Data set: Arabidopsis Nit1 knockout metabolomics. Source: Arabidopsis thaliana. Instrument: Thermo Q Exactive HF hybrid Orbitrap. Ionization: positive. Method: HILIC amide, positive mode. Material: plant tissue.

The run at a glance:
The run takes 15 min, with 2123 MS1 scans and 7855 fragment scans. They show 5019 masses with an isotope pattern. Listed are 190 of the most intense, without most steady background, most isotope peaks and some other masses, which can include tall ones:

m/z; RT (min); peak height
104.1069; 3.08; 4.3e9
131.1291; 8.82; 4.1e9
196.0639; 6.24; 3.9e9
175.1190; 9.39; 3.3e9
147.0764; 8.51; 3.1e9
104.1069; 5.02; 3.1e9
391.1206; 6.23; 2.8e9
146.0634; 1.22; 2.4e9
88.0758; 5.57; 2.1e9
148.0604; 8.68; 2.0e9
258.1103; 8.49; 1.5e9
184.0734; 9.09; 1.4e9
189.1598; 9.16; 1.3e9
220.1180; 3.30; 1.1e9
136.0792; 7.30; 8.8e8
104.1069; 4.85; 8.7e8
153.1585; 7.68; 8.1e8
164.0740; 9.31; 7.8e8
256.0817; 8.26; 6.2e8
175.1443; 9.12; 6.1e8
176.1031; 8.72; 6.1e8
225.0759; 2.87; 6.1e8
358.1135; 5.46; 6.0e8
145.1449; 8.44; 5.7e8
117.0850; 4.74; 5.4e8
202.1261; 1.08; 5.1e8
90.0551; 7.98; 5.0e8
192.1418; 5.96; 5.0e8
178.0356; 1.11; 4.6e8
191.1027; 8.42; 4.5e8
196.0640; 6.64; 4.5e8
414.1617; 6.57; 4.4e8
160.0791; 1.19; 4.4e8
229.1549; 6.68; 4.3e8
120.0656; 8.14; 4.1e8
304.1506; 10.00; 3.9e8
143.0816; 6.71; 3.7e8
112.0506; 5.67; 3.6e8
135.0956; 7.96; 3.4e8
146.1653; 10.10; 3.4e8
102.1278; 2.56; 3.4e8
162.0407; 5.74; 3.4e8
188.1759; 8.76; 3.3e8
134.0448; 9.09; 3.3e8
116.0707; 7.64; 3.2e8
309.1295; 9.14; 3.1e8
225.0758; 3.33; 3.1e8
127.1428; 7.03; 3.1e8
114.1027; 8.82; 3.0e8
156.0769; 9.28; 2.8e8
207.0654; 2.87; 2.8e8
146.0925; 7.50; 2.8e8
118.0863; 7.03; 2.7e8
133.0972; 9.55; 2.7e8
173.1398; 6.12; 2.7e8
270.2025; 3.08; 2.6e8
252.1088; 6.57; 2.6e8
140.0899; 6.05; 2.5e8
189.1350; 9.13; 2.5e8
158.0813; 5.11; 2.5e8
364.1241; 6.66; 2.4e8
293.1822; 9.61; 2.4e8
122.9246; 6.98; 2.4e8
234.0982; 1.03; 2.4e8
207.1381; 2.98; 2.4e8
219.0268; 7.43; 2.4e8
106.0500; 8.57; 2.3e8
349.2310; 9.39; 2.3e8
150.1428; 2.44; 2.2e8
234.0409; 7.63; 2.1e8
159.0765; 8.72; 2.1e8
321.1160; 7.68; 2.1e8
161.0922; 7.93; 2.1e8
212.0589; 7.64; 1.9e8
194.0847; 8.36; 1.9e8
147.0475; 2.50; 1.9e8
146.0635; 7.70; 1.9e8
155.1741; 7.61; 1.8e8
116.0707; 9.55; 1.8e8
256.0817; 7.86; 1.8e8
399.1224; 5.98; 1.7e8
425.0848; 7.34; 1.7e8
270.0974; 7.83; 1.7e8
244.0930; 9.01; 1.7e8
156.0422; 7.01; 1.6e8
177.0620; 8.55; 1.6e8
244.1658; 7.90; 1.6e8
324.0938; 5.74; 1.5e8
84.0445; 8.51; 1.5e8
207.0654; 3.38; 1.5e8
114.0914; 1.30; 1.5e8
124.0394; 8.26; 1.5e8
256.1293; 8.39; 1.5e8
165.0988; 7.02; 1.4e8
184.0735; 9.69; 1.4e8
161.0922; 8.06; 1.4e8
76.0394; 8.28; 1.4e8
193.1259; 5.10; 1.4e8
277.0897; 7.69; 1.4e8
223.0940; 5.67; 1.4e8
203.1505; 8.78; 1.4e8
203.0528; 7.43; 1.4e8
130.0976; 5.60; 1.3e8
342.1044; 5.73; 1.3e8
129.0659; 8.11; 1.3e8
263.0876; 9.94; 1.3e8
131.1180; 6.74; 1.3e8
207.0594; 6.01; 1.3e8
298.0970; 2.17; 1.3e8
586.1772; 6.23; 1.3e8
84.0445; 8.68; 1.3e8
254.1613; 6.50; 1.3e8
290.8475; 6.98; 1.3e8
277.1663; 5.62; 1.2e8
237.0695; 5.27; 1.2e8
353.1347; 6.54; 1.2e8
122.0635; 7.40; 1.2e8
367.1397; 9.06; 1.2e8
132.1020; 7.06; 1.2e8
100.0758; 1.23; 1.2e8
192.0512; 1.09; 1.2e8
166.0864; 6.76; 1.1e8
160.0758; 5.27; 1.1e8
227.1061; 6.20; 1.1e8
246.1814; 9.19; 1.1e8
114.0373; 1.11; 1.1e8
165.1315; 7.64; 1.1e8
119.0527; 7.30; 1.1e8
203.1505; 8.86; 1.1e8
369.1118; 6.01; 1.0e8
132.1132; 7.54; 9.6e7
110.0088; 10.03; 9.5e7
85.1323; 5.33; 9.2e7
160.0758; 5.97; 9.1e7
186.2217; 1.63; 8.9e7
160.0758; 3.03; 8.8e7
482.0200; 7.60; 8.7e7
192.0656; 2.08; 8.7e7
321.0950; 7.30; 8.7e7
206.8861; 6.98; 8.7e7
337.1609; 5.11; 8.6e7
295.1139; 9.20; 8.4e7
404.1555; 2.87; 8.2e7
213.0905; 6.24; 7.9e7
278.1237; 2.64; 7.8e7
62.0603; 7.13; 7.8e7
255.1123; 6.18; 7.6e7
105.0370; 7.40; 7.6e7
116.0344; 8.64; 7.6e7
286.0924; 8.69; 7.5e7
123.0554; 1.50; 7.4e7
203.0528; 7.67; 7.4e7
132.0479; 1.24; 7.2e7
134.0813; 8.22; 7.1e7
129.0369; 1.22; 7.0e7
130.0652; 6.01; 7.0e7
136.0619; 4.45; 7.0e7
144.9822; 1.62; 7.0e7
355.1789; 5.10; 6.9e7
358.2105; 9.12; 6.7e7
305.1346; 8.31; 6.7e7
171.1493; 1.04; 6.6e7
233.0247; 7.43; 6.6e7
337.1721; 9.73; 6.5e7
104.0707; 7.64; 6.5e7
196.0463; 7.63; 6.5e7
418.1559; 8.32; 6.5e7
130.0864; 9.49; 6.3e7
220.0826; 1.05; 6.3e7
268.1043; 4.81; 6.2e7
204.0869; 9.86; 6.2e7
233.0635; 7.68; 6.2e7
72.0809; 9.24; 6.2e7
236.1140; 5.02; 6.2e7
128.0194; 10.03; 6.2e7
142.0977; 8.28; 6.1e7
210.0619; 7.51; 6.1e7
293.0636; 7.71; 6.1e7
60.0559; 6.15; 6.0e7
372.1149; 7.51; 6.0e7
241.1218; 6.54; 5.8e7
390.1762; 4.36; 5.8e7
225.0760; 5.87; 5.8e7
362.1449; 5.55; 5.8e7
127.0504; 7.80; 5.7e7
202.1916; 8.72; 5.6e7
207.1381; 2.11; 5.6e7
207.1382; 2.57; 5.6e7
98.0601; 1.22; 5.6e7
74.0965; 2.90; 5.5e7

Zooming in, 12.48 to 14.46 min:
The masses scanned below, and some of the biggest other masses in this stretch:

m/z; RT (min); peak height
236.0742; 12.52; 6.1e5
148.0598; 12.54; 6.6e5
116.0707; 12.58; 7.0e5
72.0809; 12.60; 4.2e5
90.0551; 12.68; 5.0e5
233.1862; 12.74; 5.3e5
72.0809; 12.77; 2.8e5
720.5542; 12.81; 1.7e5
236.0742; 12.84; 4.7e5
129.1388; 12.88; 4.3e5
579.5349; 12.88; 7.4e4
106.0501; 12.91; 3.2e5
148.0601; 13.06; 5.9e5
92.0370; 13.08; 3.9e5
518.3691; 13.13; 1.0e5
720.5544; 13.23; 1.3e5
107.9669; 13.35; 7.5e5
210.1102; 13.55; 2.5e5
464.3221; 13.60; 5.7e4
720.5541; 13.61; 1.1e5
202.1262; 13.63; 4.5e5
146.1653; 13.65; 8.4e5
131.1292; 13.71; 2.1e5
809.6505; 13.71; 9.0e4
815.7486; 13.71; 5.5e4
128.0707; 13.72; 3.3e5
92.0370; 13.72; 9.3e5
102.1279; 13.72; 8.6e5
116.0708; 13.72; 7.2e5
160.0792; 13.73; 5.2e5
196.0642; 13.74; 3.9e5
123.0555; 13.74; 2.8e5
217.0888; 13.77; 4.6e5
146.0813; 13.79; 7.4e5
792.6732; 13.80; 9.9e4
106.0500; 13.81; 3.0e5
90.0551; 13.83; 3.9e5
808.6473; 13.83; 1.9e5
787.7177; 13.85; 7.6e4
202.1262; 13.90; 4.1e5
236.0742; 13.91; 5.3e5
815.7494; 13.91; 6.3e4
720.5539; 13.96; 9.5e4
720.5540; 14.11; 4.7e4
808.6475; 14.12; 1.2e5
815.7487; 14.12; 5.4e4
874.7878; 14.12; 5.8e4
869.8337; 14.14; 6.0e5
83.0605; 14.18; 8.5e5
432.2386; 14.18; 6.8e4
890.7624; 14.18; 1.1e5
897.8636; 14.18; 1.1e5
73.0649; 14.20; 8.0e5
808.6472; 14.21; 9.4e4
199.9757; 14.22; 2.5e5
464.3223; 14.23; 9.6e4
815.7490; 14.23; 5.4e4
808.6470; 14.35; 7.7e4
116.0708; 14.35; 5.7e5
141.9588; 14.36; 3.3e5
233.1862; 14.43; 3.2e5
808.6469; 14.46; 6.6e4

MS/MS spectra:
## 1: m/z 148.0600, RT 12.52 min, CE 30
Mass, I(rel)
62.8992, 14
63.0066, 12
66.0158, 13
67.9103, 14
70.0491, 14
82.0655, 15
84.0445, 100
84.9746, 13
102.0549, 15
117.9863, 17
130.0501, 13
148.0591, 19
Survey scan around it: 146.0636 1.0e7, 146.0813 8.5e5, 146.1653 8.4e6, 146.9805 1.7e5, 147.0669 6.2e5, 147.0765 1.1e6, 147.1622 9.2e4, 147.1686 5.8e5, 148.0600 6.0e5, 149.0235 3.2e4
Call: [M+H]+ of C5H9NO4, probably glutamic acid, NC(CCC(=O)O)C(=O)O. This scan alone may not settle the call.
Possible structures for C5H9NO4 [M+H]+ (probability):
  glutamic acid, NC(CCC(=O)O)C(=O)O (0.84)
  none of these (0.16)
Peak assignments:
  84.0445 C4H6NO+ loss of CH2O2 + H2O
  102.0549 C4H8NO2+ loss of CH2O2
  130.0501 C5H8NO3+ loss of H2O
  148.0591 precursor

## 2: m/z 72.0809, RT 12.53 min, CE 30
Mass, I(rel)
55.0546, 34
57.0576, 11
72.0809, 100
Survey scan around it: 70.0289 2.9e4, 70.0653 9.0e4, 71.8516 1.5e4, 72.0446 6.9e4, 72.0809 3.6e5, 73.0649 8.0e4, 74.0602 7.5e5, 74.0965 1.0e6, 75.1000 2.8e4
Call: The ion is C4H10N+. May be an in-source fragment.
Peak assignments:
  55.0546 C4H7+ loss of NH3
  72.0809 precursor

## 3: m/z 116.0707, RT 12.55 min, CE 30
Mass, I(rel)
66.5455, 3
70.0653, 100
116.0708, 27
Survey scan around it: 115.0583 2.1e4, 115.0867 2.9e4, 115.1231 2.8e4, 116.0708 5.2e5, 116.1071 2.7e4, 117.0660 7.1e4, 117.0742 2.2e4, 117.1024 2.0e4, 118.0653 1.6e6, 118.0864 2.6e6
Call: C5H10NO2+; most likely C5H9NO2 as [M+H]+. No structure assigned. This scan alone may not settle the call.
Possible structures for C5H9NO2 [M+H]+ (probability):
  Proline, O=C(O)C1CCCN1 (0.32)
  none of these (0.68)
Peak assignments:
  70.0653 C4H8N+ loss of CH2O2
  116.0708 precursor

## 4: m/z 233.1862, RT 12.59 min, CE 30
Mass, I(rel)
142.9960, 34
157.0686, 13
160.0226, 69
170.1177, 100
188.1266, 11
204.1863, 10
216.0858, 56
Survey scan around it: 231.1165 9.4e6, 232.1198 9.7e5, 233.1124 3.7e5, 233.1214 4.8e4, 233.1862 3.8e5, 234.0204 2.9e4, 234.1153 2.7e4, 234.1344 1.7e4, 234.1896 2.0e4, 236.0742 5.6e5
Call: Ion formula probably C11H25N2O3+. Much of the strong signal is not assigned to this ion. The spectrum may be mixed.

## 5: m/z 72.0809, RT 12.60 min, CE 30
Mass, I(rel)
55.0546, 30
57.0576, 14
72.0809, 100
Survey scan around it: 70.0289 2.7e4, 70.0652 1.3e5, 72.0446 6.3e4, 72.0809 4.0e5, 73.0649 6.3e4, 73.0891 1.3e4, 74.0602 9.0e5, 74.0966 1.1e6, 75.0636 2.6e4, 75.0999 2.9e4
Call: The ion is C4H10N+. May be an in-source fragment.
Peak assignments:
  55.0546 C4H7+ loss of NH3
  72.0809 precursor

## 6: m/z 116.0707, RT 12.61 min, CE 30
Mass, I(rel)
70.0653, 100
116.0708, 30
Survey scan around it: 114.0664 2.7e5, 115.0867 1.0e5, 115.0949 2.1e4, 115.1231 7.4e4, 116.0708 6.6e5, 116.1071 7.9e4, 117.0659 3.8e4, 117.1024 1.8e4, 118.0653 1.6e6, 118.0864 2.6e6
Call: C5H10NO2+; most likely C5H9NO2 as [M+H]+. No structure assigned. This scan alone may not settle the call.
Possible structures for C5H9NO2 [M+H]+ (probability):
  Proline, O=C(O)C1CCCN1 (0.32)
  none of these (0.68)
Peak assignments:
  70.0653 C4H8N+ loss of CH2O2
  116.0708 precursor

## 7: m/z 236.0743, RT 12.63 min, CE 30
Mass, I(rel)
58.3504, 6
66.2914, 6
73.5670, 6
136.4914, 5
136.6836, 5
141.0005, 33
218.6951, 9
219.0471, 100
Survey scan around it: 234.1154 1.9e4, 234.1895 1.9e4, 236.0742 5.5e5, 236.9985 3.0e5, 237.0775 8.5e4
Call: [M+NH4]+ of C12H10O2S; probably Diphenylsulfone, O=S(=O)(c1ccccc1)c1ccccc1 or a near isomer.
Possible structures for C12H10O2S [M+NH4]+ (probability):
  Diphenylsulfone, O=S(=O)(c1ccccc1)c1ccccc1 (0.41)
  none of these (0.59)
Peak assignments:
  141.0005 C6H5O2S+ loss of C6H9N
  219.0471 C12H11O2S+ loss of NH3

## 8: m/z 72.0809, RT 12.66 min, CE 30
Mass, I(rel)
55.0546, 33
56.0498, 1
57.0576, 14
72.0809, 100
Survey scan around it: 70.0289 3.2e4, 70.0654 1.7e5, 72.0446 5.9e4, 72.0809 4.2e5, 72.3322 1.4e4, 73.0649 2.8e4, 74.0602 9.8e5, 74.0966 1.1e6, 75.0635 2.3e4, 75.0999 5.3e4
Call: Ion formula probably C4H10N+. May be an in-source fragment.
Peak assignments:
  55.0546 C4H7+ loss of NH3
  56.0498 C3H6N+ loss of CH4
  72.0809 precursor

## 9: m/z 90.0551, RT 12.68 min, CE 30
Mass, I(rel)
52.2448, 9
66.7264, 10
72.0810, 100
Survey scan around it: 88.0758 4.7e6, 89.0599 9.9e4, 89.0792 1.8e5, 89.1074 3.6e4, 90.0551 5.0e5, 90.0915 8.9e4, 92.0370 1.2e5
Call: The ion is C3H8NO2+. This scan alone may not settle the call. Much of the strong signal is not assigned to this ion.

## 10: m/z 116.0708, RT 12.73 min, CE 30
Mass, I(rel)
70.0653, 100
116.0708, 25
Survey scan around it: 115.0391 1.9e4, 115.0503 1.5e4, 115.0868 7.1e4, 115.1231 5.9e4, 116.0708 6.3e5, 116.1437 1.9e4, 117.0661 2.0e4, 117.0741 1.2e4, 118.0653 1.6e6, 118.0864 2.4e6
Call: C5H10NO2+; most likely C5H9NO2 as [M+H]+. No structure assigned. This scan alone may not settle the call.
Possible structures for C5H9NO2 [M+H]+ (probability):
  Proline, O=C(O)C1CCCN1 (0.32)
  none of these (0.68)
Peak assignments:
  70.0653 C4H8N+ loss of CH2O2
  116.0708 precursor

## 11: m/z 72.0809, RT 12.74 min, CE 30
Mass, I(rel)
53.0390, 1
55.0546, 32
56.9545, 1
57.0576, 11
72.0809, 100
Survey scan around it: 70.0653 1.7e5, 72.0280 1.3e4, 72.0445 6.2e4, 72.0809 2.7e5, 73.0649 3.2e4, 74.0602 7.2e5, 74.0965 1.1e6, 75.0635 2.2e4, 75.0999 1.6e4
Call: The ion is C4H10N+. May be an in-source fragment.
Peak assignments:
  55.0546 C4H7+ loss of NH3
  72.0809 precursor

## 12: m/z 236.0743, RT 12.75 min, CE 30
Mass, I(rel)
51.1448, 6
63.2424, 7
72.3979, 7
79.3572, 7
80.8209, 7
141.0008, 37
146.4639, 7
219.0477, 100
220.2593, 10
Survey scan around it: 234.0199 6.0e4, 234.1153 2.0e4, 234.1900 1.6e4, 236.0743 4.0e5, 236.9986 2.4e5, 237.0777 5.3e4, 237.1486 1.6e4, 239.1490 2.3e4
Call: The ion is C12H14NO2S+.
Peak assignments:
  141.0008 C6H5O2S+ loss of C6H9N
  219.0477 C12H11O2S+ loss of NH3

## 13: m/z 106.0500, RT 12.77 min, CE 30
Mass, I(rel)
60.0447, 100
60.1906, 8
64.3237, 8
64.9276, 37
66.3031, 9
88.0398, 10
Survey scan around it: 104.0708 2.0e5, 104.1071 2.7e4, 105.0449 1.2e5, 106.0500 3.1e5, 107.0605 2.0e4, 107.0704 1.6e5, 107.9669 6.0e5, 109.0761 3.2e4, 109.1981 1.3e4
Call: Tentatively SERINE, NC(CO)C(=O)O (C3H7NO3, [M+H]+).
Possible structures for C3H7NO3 [M+H]+ (probability):
  SERINE, NC(CO)C(=O)O (0.62)
  none of these (0.38)
Peak assignments:
  60.0447 C2H6NO+ loss of CH2O2
  88.0398 C3H6NO2+ loss of H2O

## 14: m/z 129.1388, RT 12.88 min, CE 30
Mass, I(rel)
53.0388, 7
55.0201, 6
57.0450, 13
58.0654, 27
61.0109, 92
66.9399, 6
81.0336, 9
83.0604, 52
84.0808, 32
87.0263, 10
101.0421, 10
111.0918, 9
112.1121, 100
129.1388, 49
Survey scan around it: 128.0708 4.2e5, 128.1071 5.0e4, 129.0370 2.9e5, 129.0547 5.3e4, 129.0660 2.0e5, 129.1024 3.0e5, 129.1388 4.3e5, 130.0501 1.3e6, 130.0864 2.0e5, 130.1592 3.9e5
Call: C7H17N2+; most likely C7H16N2 as [M+H]+. No structure assigned. This scan alone may not settle the call. The spectrum may be mixed.
Peak assignments:
  53.0388 C4H5+
  57.0450 C2H5N2+ loss of C5H12
  58.0654 C3H8N+ loss of C4H9N
  84.0808 C5H10N+ loss of C2H7N
  112.1121 C7H14N+ loss of NH3
  129.1388 precursor

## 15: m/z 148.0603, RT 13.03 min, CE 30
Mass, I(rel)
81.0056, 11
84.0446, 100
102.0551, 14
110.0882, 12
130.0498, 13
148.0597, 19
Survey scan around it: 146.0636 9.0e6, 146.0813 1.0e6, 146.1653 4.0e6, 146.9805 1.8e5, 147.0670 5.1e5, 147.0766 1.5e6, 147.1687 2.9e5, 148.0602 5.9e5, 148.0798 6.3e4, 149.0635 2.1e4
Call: C5H10NO4+; most likely C5H9NO4 as [M+H]+. No structure assigned.
Possible structures for C5H9NO4 [M+H]+ (probability):
  glutamic acid, NC(CCC(=O)O)C(=O)O (0.36)
  4-Hydroxyglutamate semialdehyde, NC(CC(O)C=O)C(=O)O (0.04)
  none of these (0.60)
Peak assignments:
  84.0446 C4H6NO+ loss of CH2O2 + H2O
  102.0551 C4H8NO2+ loss of CH2O2
  130.0498 C5H8NO3+ loss of H2O
  148.0597 precursor

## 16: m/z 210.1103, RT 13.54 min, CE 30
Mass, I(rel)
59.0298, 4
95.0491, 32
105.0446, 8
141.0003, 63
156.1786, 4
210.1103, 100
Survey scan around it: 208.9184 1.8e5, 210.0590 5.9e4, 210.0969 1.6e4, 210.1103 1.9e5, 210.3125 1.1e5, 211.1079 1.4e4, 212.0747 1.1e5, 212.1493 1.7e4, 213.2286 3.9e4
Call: The ion is C9H17NNaO3+. Another ion of the same compound would help confirm this.

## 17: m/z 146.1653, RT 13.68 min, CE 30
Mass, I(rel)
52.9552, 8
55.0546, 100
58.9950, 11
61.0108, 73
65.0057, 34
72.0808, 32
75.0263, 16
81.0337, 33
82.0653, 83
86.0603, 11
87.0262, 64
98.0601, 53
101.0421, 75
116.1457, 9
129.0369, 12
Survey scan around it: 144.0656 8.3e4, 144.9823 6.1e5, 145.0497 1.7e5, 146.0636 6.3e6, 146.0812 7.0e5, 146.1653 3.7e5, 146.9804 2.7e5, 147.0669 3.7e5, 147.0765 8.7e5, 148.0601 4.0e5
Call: [M+H]+ of C7H19N3; probably spermidine, NCCCCNCCCN or a near isomer. Much of the strong signal is not assigned to this ion. The spectrum may be mixed.

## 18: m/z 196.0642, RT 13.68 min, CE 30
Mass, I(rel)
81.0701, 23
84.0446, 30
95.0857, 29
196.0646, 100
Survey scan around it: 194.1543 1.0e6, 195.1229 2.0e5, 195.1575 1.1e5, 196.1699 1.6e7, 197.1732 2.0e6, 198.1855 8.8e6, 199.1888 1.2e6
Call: [M+H]+ of C6H13NO4S, probably MES, O=S(=O)(O)CCN1CCOCC1. This scan alone may not settle the call. The spectrum may be mixed.
Possible structures for C6H13NO4S [M+H]+ (probability):
  MES, O=S(=O)(O)CCN1CCOCC1 (0.88)
  none of these (0.12)
Peak assignments:
  81.0701 C6H9+
  84.0446 C4H6NO+
  196.0646 precursor

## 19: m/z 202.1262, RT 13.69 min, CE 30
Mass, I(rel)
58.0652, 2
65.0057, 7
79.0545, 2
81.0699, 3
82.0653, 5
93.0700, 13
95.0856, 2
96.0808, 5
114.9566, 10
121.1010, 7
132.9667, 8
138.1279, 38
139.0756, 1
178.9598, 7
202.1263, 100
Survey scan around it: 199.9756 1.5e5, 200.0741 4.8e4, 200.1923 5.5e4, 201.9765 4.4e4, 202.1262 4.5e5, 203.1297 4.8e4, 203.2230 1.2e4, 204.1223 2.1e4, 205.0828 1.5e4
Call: [M+H]+ of C10H19NOS, probably 9-methanesulfinylnonanenitrile, C[S+]([O-])CCCCCCCCC#N.
Possible structures for C10H19NOS [M+H]+ (probability):
  9-methanesulfinylnonanenitrile, C[S+]([O-])CCCCCCCCC#N (0.78)
  none of these (0.22)
Peak assignments:
  58.0652 C3H8N+ loss of C7H12OS
  65.0057 CH5OS+ loss of C9H15N
  79.0545 C6H7+
  81.0699 C6H9+ loss of C4H11NOS
  82.0653 C5H8N+ loss of C5H12OS
  93.0700 C7H9+
  95.0856 C7H11+ loss of C3H9NOS
  96.0808 C6H10N+ loss of C4H10OS
  121.1010 C9H13+
  138.1279 C9H16N+ loss of CH4OS
  202.1263 precursor

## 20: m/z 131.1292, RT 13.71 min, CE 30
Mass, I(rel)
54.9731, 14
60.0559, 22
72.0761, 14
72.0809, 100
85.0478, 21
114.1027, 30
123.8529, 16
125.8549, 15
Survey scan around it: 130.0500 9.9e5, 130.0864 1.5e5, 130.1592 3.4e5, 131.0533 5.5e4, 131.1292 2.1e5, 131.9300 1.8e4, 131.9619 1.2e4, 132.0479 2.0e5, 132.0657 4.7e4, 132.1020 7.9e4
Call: [M+H]+ of C5H14N4, probably Agmatine, N=C(N)NCCCCN.
Possible structures for C5H14N4 [M+H]+ (probability):
  Agmatine, N=C(N)NCCCCN (0.85)
  none of these (0.15)
Peak assignments:
  72.0809 C4H10N+ loss of CH5N3
  114.1027 C5H12N3+ loss of NH3

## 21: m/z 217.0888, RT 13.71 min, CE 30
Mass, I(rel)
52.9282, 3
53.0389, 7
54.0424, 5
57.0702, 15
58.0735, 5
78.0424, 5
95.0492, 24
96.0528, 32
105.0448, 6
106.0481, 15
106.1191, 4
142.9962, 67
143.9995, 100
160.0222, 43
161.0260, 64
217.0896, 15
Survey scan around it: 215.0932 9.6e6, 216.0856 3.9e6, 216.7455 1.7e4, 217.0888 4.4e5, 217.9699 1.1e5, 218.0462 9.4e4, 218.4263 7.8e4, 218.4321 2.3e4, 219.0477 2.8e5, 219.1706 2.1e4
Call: Likely magnesium adduct ion: MgC4H16N3O4Na+.

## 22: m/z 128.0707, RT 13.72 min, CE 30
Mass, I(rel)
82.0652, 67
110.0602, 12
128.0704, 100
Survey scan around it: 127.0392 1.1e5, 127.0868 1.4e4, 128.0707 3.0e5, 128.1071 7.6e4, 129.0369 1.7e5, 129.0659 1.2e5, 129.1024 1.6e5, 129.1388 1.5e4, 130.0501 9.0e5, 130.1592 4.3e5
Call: The ion is C6H10NO2+. This scan alone may not settle the call.
Peak assignments:
  82.0652 C5H8N+ loss of CH2O2
  110.0602 C6H8NO+ loss of H2O
  128.0704 precursor

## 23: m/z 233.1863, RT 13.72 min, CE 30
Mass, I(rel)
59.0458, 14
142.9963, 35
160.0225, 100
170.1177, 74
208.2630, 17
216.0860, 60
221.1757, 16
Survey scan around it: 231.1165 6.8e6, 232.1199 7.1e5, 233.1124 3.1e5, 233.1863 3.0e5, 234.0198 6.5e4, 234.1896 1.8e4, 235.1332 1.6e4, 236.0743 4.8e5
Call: Ion formula probably C11H25N2O3+. Much of the strong signal is not assigned to this ion. The spectrum may be mixed.

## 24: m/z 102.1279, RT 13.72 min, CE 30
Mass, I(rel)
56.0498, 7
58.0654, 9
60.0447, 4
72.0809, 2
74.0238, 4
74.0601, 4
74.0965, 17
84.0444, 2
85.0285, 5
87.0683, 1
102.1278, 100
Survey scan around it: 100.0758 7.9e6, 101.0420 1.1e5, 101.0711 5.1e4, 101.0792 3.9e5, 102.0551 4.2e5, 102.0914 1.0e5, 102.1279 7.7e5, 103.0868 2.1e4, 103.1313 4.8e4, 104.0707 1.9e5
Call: Tentatively Triethylamine, CCN(CC)CC (C6H15N, [M+H]+).
Possible structures for C6H15N [M+H]+ (probability):
  Triethylamine, CCN(CC)CC (0.69)
  hexylamine, CCCCCCN (0.05)
  none of these (0.26)
Peak assignments:
  58.0654 C3H8N+ loss of C3H8
  72.0809 C4H10N+ loss of C2H6
  74.0965 C4H12N+ loss of C2H4
  102.1278 precursor

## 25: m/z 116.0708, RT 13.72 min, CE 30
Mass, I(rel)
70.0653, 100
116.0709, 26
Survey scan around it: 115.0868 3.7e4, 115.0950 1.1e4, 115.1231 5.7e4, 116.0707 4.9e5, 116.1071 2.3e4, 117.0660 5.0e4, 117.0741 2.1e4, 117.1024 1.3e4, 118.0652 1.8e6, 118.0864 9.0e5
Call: C5H10NO2+; most likely C5H9NO2 as [M+H]+. No structure assigned. This scan alone may not settle the call.
Possible structures for C5H9NO2 [M+H]+ (probability):
  Proline, O=C(O)C1CCCN1 (0.32)
  none of these (0.68)
Peak assignments:
  70.0653 C4H8N+ loss of CH2O2
  116.0709 precursor

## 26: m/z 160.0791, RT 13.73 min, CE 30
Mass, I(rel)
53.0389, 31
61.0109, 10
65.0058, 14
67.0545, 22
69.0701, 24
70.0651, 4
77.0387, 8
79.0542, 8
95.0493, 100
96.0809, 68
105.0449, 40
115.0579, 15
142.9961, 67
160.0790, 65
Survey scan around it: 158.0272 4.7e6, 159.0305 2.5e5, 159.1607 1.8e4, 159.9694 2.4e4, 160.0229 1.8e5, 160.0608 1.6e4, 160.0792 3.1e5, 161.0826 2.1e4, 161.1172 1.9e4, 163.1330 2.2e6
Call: Tentatively 6-methylsulfinylhexanenitrile, C[S+]([O-])CCCCCC#N (C7H13NOS, [M+H]+).
Possible structures for C7H13NOS [M+H]+ (probability):
  6-methylsulfinylhexanenitrile, C[S+]([O-])CCCCCC#N (0.52)
  6-(methylthio)hexanenitrile oxide, CSCCCCCC#[N+][O-] (0.07)
  none of these (0.41)
Peak assignments:
  53.0389 C4H5+ loss of C3H9NOS
  61.0109 C2H5S+ loss of C5H9NO
  65.0058 CH5OS+ loss of C6H9N
  67.0545 C5H7+ loss of C2H7NOS
  69.0701 C5H9+ loss of C2H5NOS
  77.0387 C6H5+
  79.0542 C6H7+
  95.0493 C6H7O+
  96.0809 C6H10N+ loss of CH4OS
  115.0579 C6H11S+ loss of CH3NO
  160.0790 precursor

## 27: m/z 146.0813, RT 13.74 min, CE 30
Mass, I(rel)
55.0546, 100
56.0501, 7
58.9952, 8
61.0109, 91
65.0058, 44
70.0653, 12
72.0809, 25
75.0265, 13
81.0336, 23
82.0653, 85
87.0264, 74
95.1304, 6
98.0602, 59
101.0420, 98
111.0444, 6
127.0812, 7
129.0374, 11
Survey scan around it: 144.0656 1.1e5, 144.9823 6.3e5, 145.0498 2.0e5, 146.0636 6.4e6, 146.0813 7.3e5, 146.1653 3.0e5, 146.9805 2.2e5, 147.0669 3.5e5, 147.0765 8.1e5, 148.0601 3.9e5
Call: [M+H]+ of C6H11NO3; a weak lead is N-Isobutyrylglycine, CC(C)C(=O)NCC(=O)O or something close to it. The spectrum may be mixed.

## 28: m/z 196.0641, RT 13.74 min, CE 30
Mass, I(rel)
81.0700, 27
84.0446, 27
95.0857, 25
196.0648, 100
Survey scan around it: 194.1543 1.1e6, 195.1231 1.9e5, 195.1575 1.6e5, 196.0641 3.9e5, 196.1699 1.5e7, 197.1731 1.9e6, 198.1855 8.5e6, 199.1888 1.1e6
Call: [M+H]+ of C6H13NO4S, probably MES, O=S(=O)(O)CCN1CCOCC1. This scan alone may not settle the call. The spectrum may be mixed.
Possible structures for C6H13NO4S [M+H]+ (probability):
  MES, O=S(=O)(O)CCN1CCOCC1 (0.88)
  none of these (0.12)
Peak assignments:
  81.0700 C6H9+
  84.0446 C4H6NO+
  196.0648 precursor

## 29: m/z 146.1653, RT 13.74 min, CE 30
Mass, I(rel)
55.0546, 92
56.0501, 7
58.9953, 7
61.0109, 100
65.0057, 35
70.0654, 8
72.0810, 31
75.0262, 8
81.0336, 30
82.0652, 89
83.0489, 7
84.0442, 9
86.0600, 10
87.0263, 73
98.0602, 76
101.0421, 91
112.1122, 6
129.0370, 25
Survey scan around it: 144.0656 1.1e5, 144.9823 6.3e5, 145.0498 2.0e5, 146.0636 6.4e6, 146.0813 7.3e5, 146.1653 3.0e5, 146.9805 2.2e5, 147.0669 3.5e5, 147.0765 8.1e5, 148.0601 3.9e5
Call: Ion formula probably C7H20N3+. Much of the strong signal is not assigned to this ion. The spectrum may be mixed.

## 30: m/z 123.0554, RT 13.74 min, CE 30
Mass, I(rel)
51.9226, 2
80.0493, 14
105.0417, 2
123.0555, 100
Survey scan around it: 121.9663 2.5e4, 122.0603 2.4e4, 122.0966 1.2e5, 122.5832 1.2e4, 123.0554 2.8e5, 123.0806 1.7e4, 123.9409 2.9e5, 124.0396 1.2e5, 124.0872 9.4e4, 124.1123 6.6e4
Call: C6H7N2O+; most likely C6H6N2O as [M+H]+. No structure assigned.
Possible structures for C6H6N2O [M+H]+ (probability):
  Nicotinamide, NC(=O)c1cccnc1 (0.39)
  Isonicotinamide, NC(=O)c1ccncc1 (0.08)
  none of these (0.53)
Peak assignments:
  80.0493 C5H6N+ loss of HNCO
  123.0555 precursor

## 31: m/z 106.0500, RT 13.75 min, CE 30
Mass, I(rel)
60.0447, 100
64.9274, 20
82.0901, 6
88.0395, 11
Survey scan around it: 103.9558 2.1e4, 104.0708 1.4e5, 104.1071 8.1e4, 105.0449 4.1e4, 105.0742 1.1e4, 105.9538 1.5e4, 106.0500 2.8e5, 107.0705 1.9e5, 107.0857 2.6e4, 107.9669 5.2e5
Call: Tentatively SERINE, NC(CO)C(=O)O (C3H7NO3, [M+H]+).
Possible structures for C3H7NO3 [M+H]+ (probability):
  SERINE, NC(CO)C(=O)O (0.62)
  none of these (0.38)
Peak assignments:
  60.0447 C2H6NO+ loss of CH2O2
  88.0395 C3H6NO2+ loss of H2O

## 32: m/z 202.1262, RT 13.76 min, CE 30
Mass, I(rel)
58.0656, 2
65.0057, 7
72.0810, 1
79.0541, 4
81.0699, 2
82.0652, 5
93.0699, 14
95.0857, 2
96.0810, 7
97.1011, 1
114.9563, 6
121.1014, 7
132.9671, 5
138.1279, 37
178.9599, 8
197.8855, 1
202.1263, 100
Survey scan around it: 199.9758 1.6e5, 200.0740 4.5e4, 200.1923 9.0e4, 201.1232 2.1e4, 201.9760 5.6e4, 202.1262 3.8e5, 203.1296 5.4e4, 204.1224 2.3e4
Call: [M+H]+ of C10H19NOS, probably 9-methanesulfinylnonanenitrile, C[S+]([O-])CCCCCCCCC#N.
Possible structures for C10H19NOS [M+H]+ (probability):
  9-methanesulfinylnonanenitrile, C[S+]([O-])CCCCCCCCC#N (0.78)
  none of these (0.22)
Peak assignments:
  58.0656 C3H8N+ loss of C7H12OS
  65.0057 CH5OS+ loss of C9H15N
  79.0541 C6H7+
  81.0699 C6H9+ loss of C4H11NOS
  82.0652 C5H8N+ loss of C5H12OS
  93.0699 C7H9+
  95.0857 C7H11+ loss of C3H9NOS
  96.0810 C6H10N+ loss of C4H10OS
  121.1014 C9H13+
  138.1279 C9H16N+ loss of CH4OS
  202.1263 precursor

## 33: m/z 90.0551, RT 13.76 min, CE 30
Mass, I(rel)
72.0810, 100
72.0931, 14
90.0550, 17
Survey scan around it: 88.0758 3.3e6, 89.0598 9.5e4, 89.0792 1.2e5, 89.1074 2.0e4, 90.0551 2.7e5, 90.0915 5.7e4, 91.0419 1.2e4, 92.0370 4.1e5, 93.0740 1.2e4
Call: The ion is C3H8NO2+. This scan alone may not settle the call. Much of the strong signal is not assigned to this ion.

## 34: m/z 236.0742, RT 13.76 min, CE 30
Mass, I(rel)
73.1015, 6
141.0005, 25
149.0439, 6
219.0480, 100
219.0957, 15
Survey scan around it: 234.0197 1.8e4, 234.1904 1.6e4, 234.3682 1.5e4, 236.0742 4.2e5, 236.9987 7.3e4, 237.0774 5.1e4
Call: Ion formula probably C12H14NO2S+.
Peak assignments:
  141.0005 C6H5O2S+ loss of C6H9N
  219.0480 C12H11O2S+ loss of NH3

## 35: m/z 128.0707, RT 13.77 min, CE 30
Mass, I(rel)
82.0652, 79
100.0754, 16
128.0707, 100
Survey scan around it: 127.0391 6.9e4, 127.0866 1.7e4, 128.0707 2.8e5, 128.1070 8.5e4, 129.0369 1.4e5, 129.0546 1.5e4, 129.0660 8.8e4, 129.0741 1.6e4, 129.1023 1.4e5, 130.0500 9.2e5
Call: C6H10NO2+; most likely C6H9NO2 as [M+H]+. No structure assigned. This scan alone may not settle the call.
Peak assignments:
  82.0652 C5H8N+ loss of CH2O2
  100.0754 C5H10NO+ loss of CO
  128.0707 precursor

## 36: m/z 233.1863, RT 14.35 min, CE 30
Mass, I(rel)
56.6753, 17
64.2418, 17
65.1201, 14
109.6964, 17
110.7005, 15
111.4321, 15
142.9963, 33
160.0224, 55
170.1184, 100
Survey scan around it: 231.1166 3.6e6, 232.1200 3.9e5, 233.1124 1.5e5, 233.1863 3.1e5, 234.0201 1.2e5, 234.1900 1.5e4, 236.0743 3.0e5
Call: Ion formula probably C11H25N2O3+. Much of the strong signal is not assigned to this ion.

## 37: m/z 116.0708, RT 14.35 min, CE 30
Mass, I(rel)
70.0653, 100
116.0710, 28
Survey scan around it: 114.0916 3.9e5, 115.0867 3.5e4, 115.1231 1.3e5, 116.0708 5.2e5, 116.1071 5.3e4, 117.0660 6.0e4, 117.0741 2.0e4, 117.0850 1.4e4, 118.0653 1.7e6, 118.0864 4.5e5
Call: C5H10NO2+; most likely C5H9NO2 as [M+H]+. No structure assigned. This scan alone may not settle the call.
Possible structures for C5H9NO2 [M+H]+ (probability):
  Proline, O=C(O)C1CCCN1 (0.32)
  none of these (0.68)
Peak assignments:
  70.0653 C4H8N+ loss of CH2O2
  116.0710 precursor

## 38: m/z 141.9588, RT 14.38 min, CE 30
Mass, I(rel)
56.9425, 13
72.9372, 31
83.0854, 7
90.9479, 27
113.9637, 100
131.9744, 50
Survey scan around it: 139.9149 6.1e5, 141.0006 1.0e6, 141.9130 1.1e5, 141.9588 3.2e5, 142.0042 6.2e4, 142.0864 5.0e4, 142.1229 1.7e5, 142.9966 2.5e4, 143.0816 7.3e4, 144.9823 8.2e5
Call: Likely inorganic or metal-containing ion. The spectrum may be mixed.

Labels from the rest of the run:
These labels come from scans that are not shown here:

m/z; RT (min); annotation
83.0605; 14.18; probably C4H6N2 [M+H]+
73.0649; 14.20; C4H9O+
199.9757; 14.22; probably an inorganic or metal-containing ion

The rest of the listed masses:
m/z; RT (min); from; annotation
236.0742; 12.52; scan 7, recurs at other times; likely Diphenylsulfone or an isomer, C12H10O2S [M+NH4]+, usually a lab contaminant (perhaps background, or a peak's tail)
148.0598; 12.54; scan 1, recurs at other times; likely glutamic acid, C5H9NO4 [M+H]+ (perhaps background, or a peak's tail)
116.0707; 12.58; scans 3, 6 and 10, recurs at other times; probably C5H9NO2 [M+H]+ (perhaps background, or a peak's tail)
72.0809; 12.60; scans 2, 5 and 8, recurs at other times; C4H10N+ (perhaps background, or a peak's tail)
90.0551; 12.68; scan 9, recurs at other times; probably C3H8NO2+ (the spectrum may be mixed) (perhaps background, or a peak's tail)
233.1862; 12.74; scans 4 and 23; tentatively C11H25N2O3+ (the spectrum may be mixed)
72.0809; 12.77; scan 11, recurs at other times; C4H10N+ (perhaps background, or a peak's tail)
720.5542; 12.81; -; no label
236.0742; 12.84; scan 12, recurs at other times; C12H14NO2S+ (perhaps background, or a peak's tail)
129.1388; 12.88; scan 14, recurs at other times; probably C7H16N2 [M+H]+ (the spectrum may be mixed) (perhaps background, or a peak's tail)
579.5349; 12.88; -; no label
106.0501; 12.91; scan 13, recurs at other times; tentatively SERINE, C3H7NO3 [M+H]+ (perhaps background, or a peak's tail)
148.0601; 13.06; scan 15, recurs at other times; probably C5H9NO4 [M+H]+ (perhaps background, or a peak's tail)
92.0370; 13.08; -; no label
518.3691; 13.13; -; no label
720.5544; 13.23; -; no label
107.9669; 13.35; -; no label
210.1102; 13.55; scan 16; probably C9H17NNaO3+
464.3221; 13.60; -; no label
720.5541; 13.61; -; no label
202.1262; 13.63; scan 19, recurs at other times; likely 9-methanesulfinylnonanenitrile, C10H19NOS [M+H]+ (perhaps background, or a peak's tail)
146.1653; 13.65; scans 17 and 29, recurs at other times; likely spermidine or an isomer, C7H19N3 [M+H]+ (the spectrum may be mixed) (perhaps background, or a peak's tail)
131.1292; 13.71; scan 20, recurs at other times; likely Agmatine, C5H14N4 [M+H]+ (perhaps background, or a peak's tail)
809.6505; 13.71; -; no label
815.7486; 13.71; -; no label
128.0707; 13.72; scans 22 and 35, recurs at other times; probably C6H9NO2 [M+H]+ (perhaps background, or a peak's tail)
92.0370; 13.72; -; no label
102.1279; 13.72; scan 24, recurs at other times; tentatively Triethylamine, C6H15N [M+H]+, usually a lab contaminant (perhaps background, or a peak's tail)
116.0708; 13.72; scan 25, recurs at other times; probably C5H9NO2 [M+H]+ (perhaps background, or a peak's tail)
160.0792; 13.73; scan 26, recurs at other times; tentatively 6-methylsulfinylhexanenitrile, C7H13NOS [M+H]+ (perhaps background, or a peak's tail)
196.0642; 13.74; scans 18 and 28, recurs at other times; likely MES, C6H13NO4S [M+H]+ (the spectrum may be mixed), usually a lab contaminant (perhaps background, or a peak's tail)
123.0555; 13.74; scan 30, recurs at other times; probably C6H6N2O [M+H]+ (perhaps background, or a peak's tail)
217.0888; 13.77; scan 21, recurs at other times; probably a magnesium adduct ion (perhaps background, or a peak's tail)
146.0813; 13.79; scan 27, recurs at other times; tentatively N-Isobutyrylglycine or an isomer, C6H11NO3 [M+H]+ (the spectrum may be mixed) (perhaps background, or a peak's tail)
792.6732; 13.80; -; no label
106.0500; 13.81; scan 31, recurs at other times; tentatively SERINE, C3H7NO3 [M+H]+ (perhaps background, or a peak's tail)
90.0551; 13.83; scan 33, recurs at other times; probably C3H8NO2+ (the spectrum may be mixed) (perhaps background, or a peak's tail)
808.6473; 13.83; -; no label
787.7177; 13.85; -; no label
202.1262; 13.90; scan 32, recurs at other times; likely 9-methanesulfinylnonanenitrile, C10H19NOS [M+H]+ (perhaps background, or a peak's tail)
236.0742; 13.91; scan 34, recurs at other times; tentatively C12H14NO2S+ (perhaps background, or a peak's tail)
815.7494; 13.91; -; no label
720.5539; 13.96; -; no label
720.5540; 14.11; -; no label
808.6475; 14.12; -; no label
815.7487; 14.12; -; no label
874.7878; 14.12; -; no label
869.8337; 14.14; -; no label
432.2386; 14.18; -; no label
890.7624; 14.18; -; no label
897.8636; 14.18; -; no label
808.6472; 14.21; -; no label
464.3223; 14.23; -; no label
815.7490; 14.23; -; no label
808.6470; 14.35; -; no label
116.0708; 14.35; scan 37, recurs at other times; probably C5H9NO2 [M+H]+ (perhaps background, or a peak's tail)
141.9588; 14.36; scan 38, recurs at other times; probably an inorganic or metal-containing ion (perhaps background, or a peak's tail)
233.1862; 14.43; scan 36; tentatively C11H25N2O3+ (the spectrum may be mixed)
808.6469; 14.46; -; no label